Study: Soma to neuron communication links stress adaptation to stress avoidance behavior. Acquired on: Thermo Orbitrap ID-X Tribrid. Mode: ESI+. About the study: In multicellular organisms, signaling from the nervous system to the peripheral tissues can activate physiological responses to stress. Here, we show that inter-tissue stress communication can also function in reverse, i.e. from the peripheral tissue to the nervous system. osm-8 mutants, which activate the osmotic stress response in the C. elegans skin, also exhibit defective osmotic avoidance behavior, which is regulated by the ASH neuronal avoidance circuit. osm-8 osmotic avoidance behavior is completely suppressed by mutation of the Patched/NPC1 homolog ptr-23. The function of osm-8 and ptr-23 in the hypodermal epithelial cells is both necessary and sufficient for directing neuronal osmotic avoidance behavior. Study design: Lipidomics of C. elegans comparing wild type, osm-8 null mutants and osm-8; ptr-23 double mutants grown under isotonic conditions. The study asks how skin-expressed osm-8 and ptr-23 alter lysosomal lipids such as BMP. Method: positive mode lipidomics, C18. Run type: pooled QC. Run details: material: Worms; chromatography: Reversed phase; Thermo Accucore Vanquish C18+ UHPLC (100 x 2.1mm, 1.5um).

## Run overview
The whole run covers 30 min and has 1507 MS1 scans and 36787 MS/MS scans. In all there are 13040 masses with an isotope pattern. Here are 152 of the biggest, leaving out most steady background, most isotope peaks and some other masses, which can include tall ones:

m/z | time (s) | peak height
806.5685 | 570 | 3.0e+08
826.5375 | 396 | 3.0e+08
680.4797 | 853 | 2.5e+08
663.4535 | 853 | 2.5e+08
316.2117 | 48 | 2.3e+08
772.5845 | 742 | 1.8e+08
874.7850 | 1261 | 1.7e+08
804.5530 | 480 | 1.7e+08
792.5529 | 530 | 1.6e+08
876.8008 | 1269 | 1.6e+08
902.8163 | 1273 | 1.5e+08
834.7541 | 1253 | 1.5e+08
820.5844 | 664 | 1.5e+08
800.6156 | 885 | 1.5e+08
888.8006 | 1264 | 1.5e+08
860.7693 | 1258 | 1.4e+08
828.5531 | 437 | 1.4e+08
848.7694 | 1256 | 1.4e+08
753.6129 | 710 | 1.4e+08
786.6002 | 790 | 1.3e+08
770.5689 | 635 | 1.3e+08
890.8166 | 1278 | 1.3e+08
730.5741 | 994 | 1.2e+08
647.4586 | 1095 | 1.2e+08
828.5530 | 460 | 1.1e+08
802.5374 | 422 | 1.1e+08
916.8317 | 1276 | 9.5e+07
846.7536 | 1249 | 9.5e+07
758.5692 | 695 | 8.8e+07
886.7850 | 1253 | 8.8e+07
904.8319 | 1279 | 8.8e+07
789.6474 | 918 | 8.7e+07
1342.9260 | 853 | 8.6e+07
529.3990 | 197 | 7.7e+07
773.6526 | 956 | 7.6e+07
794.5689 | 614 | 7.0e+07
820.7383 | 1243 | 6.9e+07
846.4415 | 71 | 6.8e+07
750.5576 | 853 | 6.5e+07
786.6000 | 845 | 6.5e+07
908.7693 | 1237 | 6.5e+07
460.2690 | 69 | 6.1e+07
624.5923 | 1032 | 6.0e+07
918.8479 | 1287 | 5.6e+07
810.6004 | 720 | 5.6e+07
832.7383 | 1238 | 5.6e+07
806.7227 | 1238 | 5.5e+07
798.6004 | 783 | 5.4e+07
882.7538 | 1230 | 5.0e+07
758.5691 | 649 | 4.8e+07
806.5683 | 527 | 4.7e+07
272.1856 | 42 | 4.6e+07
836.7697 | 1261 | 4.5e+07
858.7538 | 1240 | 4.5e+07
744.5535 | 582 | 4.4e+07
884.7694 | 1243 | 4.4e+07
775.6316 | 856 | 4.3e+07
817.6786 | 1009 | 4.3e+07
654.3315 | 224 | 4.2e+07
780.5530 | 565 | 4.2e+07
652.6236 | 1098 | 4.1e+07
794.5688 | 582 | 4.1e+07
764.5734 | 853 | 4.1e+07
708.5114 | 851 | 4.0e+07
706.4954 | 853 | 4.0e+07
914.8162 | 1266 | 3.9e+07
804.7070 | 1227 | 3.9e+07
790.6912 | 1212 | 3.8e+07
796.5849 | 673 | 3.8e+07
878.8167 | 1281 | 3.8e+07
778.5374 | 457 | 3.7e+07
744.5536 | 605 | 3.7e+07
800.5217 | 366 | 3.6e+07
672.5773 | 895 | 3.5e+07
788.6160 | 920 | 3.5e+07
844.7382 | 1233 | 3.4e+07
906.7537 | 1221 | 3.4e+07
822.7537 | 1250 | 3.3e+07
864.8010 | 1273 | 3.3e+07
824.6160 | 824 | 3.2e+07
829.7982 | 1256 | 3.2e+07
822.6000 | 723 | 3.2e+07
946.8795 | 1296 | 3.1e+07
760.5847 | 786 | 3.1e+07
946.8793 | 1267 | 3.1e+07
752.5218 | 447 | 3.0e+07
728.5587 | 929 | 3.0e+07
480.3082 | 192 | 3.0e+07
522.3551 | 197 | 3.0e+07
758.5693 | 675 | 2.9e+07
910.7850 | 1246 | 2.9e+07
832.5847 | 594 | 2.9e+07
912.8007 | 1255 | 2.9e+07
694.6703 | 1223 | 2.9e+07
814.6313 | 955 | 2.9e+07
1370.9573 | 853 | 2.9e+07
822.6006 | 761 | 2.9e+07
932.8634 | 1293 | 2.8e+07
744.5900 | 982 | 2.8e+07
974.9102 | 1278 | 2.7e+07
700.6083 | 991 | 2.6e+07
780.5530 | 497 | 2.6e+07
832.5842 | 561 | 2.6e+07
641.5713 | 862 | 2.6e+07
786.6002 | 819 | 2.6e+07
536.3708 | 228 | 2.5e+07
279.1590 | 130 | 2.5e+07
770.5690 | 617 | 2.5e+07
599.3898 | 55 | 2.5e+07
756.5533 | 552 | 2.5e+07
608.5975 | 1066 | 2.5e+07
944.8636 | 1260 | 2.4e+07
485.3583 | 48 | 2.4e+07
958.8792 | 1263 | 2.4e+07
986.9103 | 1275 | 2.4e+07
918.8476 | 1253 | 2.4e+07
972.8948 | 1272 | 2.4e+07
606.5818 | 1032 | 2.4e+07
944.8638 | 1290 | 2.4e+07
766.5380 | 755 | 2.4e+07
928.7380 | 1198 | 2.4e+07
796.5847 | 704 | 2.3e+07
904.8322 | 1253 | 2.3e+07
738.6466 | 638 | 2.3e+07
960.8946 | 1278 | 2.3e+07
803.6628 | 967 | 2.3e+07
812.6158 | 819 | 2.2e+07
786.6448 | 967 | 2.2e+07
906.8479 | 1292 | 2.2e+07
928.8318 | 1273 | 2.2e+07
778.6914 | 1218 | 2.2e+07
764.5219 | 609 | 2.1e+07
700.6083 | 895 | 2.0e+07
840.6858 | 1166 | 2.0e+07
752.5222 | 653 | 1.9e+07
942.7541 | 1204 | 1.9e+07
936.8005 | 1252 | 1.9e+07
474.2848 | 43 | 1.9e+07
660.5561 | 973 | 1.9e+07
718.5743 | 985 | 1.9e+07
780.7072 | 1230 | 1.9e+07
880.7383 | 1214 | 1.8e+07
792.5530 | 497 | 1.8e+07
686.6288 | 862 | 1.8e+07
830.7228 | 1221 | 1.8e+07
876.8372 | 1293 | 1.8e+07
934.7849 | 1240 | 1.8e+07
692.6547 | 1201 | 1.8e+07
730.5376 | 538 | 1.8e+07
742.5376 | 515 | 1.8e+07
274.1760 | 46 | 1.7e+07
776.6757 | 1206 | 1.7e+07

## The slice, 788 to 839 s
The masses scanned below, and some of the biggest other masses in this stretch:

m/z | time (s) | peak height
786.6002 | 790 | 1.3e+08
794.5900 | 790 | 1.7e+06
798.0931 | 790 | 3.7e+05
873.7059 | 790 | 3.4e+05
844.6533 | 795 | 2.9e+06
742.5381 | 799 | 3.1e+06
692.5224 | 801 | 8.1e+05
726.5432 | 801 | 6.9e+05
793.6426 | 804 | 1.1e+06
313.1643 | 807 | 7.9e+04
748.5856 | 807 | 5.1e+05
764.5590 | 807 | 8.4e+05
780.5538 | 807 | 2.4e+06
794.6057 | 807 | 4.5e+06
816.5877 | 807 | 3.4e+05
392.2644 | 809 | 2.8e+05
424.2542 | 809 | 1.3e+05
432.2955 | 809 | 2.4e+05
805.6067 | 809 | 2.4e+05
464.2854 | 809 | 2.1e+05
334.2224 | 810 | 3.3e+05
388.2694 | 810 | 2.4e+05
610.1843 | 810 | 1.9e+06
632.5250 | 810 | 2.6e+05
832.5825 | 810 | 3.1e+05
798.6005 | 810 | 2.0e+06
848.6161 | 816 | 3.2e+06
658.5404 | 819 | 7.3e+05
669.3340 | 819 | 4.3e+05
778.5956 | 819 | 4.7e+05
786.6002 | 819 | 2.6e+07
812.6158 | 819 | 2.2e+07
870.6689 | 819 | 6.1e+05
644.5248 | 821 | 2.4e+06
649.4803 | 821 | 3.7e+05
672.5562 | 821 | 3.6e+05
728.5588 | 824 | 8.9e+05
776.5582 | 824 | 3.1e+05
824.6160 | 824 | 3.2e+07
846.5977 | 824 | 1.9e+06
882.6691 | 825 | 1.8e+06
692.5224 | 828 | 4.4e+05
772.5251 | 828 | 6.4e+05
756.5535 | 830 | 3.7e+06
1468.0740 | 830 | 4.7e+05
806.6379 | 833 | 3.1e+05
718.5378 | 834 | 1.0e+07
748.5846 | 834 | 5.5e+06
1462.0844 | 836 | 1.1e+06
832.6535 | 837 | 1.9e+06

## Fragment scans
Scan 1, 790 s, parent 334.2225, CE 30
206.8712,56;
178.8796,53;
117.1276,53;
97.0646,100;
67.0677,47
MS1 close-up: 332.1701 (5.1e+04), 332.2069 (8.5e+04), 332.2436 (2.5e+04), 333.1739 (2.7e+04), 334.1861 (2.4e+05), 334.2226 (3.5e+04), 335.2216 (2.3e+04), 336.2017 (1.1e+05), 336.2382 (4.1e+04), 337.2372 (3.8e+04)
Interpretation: Ion formula probably C16H32NO6+. This scan alone may not settle the call. Much of the strong signal is not assigned to this ion. The spectrum may be mixed.

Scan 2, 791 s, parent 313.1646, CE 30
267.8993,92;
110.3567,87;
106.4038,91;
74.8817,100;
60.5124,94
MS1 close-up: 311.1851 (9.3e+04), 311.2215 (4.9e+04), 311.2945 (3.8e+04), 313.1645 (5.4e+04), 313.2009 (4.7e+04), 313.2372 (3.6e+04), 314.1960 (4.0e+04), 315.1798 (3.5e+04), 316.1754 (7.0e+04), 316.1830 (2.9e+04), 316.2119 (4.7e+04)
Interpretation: Ion formula probably C16H25O6+. This ion alone may not settle the call. Much of the strong signal is not assigned to this ion. The spectrum may be mixed.

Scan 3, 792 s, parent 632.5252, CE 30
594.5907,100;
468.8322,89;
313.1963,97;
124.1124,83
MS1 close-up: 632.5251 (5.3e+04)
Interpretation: Ion formula probably C39H70NO5+. This scan alone may not settle the call. Much of the strong signal is not assigned to this ion.

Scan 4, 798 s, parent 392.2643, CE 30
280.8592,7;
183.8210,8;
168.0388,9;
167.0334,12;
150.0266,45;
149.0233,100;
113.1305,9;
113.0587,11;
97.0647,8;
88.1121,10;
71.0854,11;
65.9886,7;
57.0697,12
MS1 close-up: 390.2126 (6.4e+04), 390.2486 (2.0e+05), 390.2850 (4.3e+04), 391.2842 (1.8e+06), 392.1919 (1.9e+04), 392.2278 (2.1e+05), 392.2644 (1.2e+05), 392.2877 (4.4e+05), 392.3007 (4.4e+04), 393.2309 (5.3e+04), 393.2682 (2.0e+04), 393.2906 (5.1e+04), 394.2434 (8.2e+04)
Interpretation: Ion formula probably C19H38NO7+. This ion alone may not settle the call. The spectrum may be mixed.
Fragment ions:
- 167.0334: C8H7O4+
- 149.0233: C8H5O3+
- 113.0587: C6H9O2+
- 97.0647: C6H9O+
- 88.1121: C5H14N+
- 71.0854: C5H11+
- 57.0697: C4H9+

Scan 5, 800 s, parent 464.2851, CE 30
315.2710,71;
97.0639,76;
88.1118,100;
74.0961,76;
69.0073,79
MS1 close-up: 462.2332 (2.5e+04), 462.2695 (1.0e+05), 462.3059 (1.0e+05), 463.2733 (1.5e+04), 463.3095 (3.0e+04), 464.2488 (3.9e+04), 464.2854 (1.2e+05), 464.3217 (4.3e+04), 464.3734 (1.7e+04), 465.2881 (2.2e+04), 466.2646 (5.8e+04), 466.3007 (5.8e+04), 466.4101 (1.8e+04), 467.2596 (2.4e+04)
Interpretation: Ion formula probably C22H42NO9+. This ion alone may not settle the call.
Fragment ions:
- 97.0639: C6H9O+
- 88.1118: C5H14N+
- 74.0961: C4H12N+

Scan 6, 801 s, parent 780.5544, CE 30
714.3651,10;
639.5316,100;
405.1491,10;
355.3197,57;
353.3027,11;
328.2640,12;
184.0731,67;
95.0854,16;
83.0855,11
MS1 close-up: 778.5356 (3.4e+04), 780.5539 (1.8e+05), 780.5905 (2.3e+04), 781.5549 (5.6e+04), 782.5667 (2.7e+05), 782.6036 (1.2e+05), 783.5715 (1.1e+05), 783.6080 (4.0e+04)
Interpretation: Composition C44H79NO8P+; not identified further. Class: Glycerophospholipids.
Fragment ions:
- 355.3197: C22H43O3+
- 184.0731: C5H15NO4P+
- 95.0854: C7H11+
- 83.0855: C6H11+

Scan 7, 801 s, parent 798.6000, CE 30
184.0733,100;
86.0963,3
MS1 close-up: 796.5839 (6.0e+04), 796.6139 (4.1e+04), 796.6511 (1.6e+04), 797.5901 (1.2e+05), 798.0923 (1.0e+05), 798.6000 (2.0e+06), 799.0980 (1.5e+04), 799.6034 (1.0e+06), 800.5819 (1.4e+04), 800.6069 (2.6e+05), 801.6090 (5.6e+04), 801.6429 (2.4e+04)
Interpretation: Ion formula probably C43H86NNaO8P+. This ion alone may not settle the call.

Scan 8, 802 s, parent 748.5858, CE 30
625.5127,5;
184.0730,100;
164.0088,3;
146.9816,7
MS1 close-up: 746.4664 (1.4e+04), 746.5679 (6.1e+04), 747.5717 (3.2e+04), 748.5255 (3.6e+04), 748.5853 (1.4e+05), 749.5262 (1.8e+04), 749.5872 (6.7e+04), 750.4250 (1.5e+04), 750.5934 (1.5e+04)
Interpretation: Likely the lipid PC 33:0 (C41H82NO8P, [M+H]+). This scan alone may not settle the call.
Fragment ions:
- 184.0730: C5H15NO4P+

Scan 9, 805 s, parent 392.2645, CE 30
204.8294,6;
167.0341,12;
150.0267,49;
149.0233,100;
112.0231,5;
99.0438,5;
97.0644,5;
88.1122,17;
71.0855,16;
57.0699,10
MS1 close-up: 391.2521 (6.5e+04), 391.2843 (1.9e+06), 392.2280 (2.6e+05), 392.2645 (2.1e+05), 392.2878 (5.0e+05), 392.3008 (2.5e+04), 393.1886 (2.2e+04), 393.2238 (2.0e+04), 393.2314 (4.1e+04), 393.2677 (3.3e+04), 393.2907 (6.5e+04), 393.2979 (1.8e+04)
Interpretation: Ion formula probably C19H38NO7+. This ion alone may not settle the call. The spectrum may be mixed.
Fragment ions:
- 167.0341: C8H7O4+
- 149.0233: C8H5O3+
- 112.0231: CH6NO5+
- 99.0438: C5H7O2+
- 97.0644: C6H9O+
- 88.1122: C5H14N+
- 71.0855: C5H11+
- 57.0699: C4H9+

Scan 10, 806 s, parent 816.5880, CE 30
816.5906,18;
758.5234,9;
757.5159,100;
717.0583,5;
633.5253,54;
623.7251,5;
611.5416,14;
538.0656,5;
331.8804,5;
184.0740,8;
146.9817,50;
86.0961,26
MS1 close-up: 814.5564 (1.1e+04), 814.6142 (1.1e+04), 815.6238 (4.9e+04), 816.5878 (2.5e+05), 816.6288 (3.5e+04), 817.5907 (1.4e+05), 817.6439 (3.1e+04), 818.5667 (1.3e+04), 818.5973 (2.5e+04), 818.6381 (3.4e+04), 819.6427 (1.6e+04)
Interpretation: Composition C46H84NNaO7P+; not identified further.

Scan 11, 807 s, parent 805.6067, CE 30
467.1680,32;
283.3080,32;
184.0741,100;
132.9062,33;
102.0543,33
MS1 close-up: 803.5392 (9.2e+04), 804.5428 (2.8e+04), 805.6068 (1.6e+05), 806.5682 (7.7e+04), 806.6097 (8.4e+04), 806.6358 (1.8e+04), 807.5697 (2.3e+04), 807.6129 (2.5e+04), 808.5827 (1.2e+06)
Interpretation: Ion formula probably C43H86N2O9P+. This scan alone may not settle the call.

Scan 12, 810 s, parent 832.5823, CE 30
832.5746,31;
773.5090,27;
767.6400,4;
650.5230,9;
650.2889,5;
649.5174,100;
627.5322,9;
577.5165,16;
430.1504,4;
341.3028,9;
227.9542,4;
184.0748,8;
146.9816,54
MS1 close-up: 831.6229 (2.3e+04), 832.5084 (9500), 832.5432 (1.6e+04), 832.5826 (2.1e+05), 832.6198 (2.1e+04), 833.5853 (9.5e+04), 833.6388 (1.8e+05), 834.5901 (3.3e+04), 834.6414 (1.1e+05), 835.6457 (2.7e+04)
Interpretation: Composition C46H84NNaO8P+; not identified further. Class: Glycerophospholipids.
Fragment ions:
- 832.5746: precursor
- 773.5090: C43H75NaO8P+ (C3H9N lost)
- 649.5174: C43H69O4+
- 184.0748: C12H10NO+
- 146.9816: C2H5NaO4P+

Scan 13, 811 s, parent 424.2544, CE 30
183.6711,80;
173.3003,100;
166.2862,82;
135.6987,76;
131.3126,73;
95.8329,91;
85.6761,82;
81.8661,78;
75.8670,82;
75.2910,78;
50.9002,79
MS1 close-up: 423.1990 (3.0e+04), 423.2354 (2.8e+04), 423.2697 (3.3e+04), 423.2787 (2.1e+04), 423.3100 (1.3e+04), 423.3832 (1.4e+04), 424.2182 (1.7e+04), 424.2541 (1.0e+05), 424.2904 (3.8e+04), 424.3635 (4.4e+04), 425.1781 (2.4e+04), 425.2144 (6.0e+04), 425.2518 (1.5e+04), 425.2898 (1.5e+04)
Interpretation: Ion formula probably C19H38NO9+. This ion alone may not settle the call. Much of the strong signal is not assigned to this ion. The spectrum may be mixed.

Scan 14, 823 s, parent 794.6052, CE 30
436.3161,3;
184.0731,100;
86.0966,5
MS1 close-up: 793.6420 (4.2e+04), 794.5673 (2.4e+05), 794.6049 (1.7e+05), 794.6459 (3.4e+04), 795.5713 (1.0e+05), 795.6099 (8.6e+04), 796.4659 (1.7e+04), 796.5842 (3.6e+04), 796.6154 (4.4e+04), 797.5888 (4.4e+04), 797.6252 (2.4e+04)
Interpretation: Lipid PC O-38:5 (C46H84NO7P, [M+H]+); chains and positions are not fixed.
Fragment ions:
- 184.0731: C5H15NO4P+
- 86.0966: C5H12N+

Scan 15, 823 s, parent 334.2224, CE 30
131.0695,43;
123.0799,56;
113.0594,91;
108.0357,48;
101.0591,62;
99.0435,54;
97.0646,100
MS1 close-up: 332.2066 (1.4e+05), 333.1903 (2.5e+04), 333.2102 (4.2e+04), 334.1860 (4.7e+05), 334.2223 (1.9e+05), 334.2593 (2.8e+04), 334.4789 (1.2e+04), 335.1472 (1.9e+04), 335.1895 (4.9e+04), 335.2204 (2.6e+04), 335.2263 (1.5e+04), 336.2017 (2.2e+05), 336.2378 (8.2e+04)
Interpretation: Composition C16H32NO6+; not identified further.
Fragment ions:
- 131.0695: C6H11O3+
- 123.0799: C8H11O+
- 113.0594: C6H9O2+
- 101.0591: C5H9O2+
- 99.0435: C5H7O2+
- 97.0646: C6H9O+

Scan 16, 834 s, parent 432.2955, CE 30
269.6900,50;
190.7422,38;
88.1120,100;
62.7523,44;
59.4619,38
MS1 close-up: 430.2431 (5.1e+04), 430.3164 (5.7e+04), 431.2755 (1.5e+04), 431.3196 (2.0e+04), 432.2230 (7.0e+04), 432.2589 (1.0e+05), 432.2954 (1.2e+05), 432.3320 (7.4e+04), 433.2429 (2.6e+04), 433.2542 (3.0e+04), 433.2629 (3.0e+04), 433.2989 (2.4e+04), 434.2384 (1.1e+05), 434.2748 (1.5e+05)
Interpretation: Ion formula probably C22H42NO7+. This scan alone may not settle the call. Much of the strong signal is not assigned to this ion. The spectrum may be mixed.

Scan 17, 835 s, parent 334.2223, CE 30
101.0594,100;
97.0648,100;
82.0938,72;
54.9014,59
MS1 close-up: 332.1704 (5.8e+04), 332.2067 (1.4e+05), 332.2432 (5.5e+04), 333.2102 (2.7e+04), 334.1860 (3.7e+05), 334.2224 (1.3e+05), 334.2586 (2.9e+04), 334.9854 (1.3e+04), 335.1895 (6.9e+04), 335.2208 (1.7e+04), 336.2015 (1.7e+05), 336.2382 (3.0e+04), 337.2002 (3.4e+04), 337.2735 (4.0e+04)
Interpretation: Ion formula probably C16H32NO6+. The spectrum may be mixed.
Fragment ions:
- 101.0594: C5H9O2+
- 97.0648: C6H9O+
Structure candidates, most likely first:
- 0.09 CCCCOC1C(C2COC(C)(C)O2)OC2OC(C)(C)OC21 as [M+NH4]+
- 0.03 CCCCNC(=O)CCCCOC1OC(CO)C(O)C(O)C1C as [M+H]+
- 0.88 other

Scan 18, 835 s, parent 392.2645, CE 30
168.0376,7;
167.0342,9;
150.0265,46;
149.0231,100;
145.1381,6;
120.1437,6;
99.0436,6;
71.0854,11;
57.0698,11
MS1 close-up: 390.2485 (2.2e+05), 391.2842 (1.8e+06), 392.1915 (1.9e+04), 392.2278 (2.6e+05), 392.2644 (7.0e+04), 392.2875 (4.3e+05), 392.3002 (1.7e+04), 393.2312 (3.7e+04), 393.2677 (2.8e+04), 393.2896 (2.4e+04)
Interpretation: Ion formula probably C19H38NO7+. This spectrum alone may not be enough to confirm it. The spectrum may be mixed.
Fragment ions:
- 167.0342: C8H7O4+
- 149.0231: C8H5O3+
- 99.0436: C5H7O2+
- 71.0854: C5H11+
- 57.0698: C4H9+

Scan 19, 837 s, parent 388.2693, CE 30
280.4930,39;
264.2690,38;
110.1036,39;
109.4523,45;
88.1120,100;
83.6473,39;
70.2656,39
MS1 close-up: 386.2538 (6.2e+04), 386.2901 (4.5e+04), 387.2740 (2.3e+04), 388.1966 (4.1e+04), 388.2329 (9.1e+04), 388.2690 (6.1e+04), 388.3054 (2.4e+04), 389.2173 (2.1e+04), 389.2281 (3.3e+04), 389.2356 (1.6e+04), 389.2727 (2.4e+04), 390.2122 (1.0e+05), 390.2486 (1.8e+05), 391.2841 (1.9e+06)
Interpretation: Ion formula probably C20H38NO6+. This scan alone may not settle the call. Much of the strong signal is not assigned to this ion. The spectrum may be mixed.

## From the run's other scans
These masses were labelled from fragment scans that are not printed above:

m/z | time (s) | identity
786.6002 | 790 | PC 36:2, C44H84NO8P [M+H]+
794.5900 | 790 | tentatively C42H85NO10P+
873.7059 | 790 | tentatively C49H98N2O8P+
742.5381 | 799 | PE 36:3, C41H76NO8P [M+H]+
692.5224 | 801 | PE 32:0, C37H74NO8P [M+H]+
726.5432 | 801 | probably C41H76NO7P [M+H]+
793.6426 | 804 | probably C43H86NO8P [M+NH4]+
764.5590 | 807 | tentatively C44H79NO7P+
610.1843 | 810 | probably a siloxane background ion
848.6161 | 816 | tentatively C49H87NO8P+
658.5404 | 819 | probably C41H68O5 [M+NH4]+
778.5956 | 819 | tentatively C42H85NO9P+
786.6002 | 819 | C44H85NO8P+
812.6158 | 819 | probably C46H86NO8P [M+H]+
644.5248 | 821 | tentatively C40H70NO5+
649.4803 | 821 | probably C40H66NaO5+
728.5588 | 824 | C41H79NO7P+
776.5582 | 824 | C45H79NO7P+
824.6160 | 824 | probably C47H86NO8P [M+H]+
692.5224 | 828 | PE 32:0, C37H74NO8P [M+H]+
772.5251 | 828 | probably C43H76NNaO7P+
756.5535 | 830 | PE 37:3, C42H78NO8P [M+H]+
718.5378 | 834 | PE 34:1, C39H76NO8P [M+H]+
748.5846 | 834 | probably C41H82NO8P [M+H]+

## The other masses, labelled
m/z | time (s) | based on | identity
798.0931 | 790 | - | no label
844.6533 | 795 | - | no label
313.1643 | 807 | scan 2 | tentatively C16H25O6+ (the spectrum may be mixed)
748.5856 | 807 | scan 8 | likely PC 33:0, C41H82NO8P [M+H]+
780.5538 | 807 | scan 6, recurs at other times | C44H79NO8P+ (perhaps background, or a peak's tail)
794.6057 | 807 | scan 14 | PC O-38:5, C46H84NO7P [M+H]+
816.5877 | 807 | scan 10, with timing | probably [M+Na]+ of the molecule that gives 794.6057 (PC O-38:5)
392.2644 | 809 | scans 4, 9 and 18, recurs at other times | tentatively C19H38NO7+ (the spectrum may be mixed) (perhaps background, or a peak's tail)
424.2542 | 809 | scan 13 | tentatively C19H38NO9+ (the spectrum may be mixed)
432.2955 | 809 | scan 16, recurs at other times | tentatively C22H42NO7+ (the spectrum may be mixed) (perhaps background, or a peak's tail)
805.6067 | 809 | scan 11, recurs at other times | tentatively C43H86N2O9P+ (perhaps background, or a peak's tail)
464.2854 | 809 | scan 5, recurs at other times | tentatively C22H42NO9+ (perhaps background, or a peak's tail)
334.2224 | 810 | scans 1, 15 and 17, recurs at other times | tentatively C16H32NO6+ (the spectrum may be mixed) (perhaps background, or a peak's tail)
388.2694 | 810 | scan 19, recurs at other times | tentatively C20H38NO6+ (the spectrum may be mixed) (perhaps background, or a peak's tail)
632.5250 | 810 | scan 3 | tentatively C39H70NO5+ (the spectrum may be mixed)
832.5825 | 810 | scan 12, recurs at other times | C46H84NNaO8P+ (perhaps background, or a peak's tail)
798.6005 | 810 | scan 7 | tentatively C43H86NNaO8P+
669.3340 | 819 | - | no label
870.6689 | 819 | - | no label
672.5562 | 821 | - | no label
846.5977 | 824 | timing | probably [M+Na]+ of the molecule that gives 824.6160 (C47H86NO8P)
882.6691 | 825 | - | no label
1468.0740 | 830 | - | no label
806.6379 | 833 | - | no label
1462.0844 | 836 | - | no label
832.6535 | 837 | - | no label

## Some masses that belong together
- At 807 s, 2 masses probably come from one molecule, PC O-38:5 (C46H84NO7P): 794.6057 [M+H]+ and 816.5877 [M+Na]+.
- At 824 s, 2 masses probably come from one molecule, C47H86NO8P: 824.6160 [M+H]+ and 846.5977 [M+Na]+.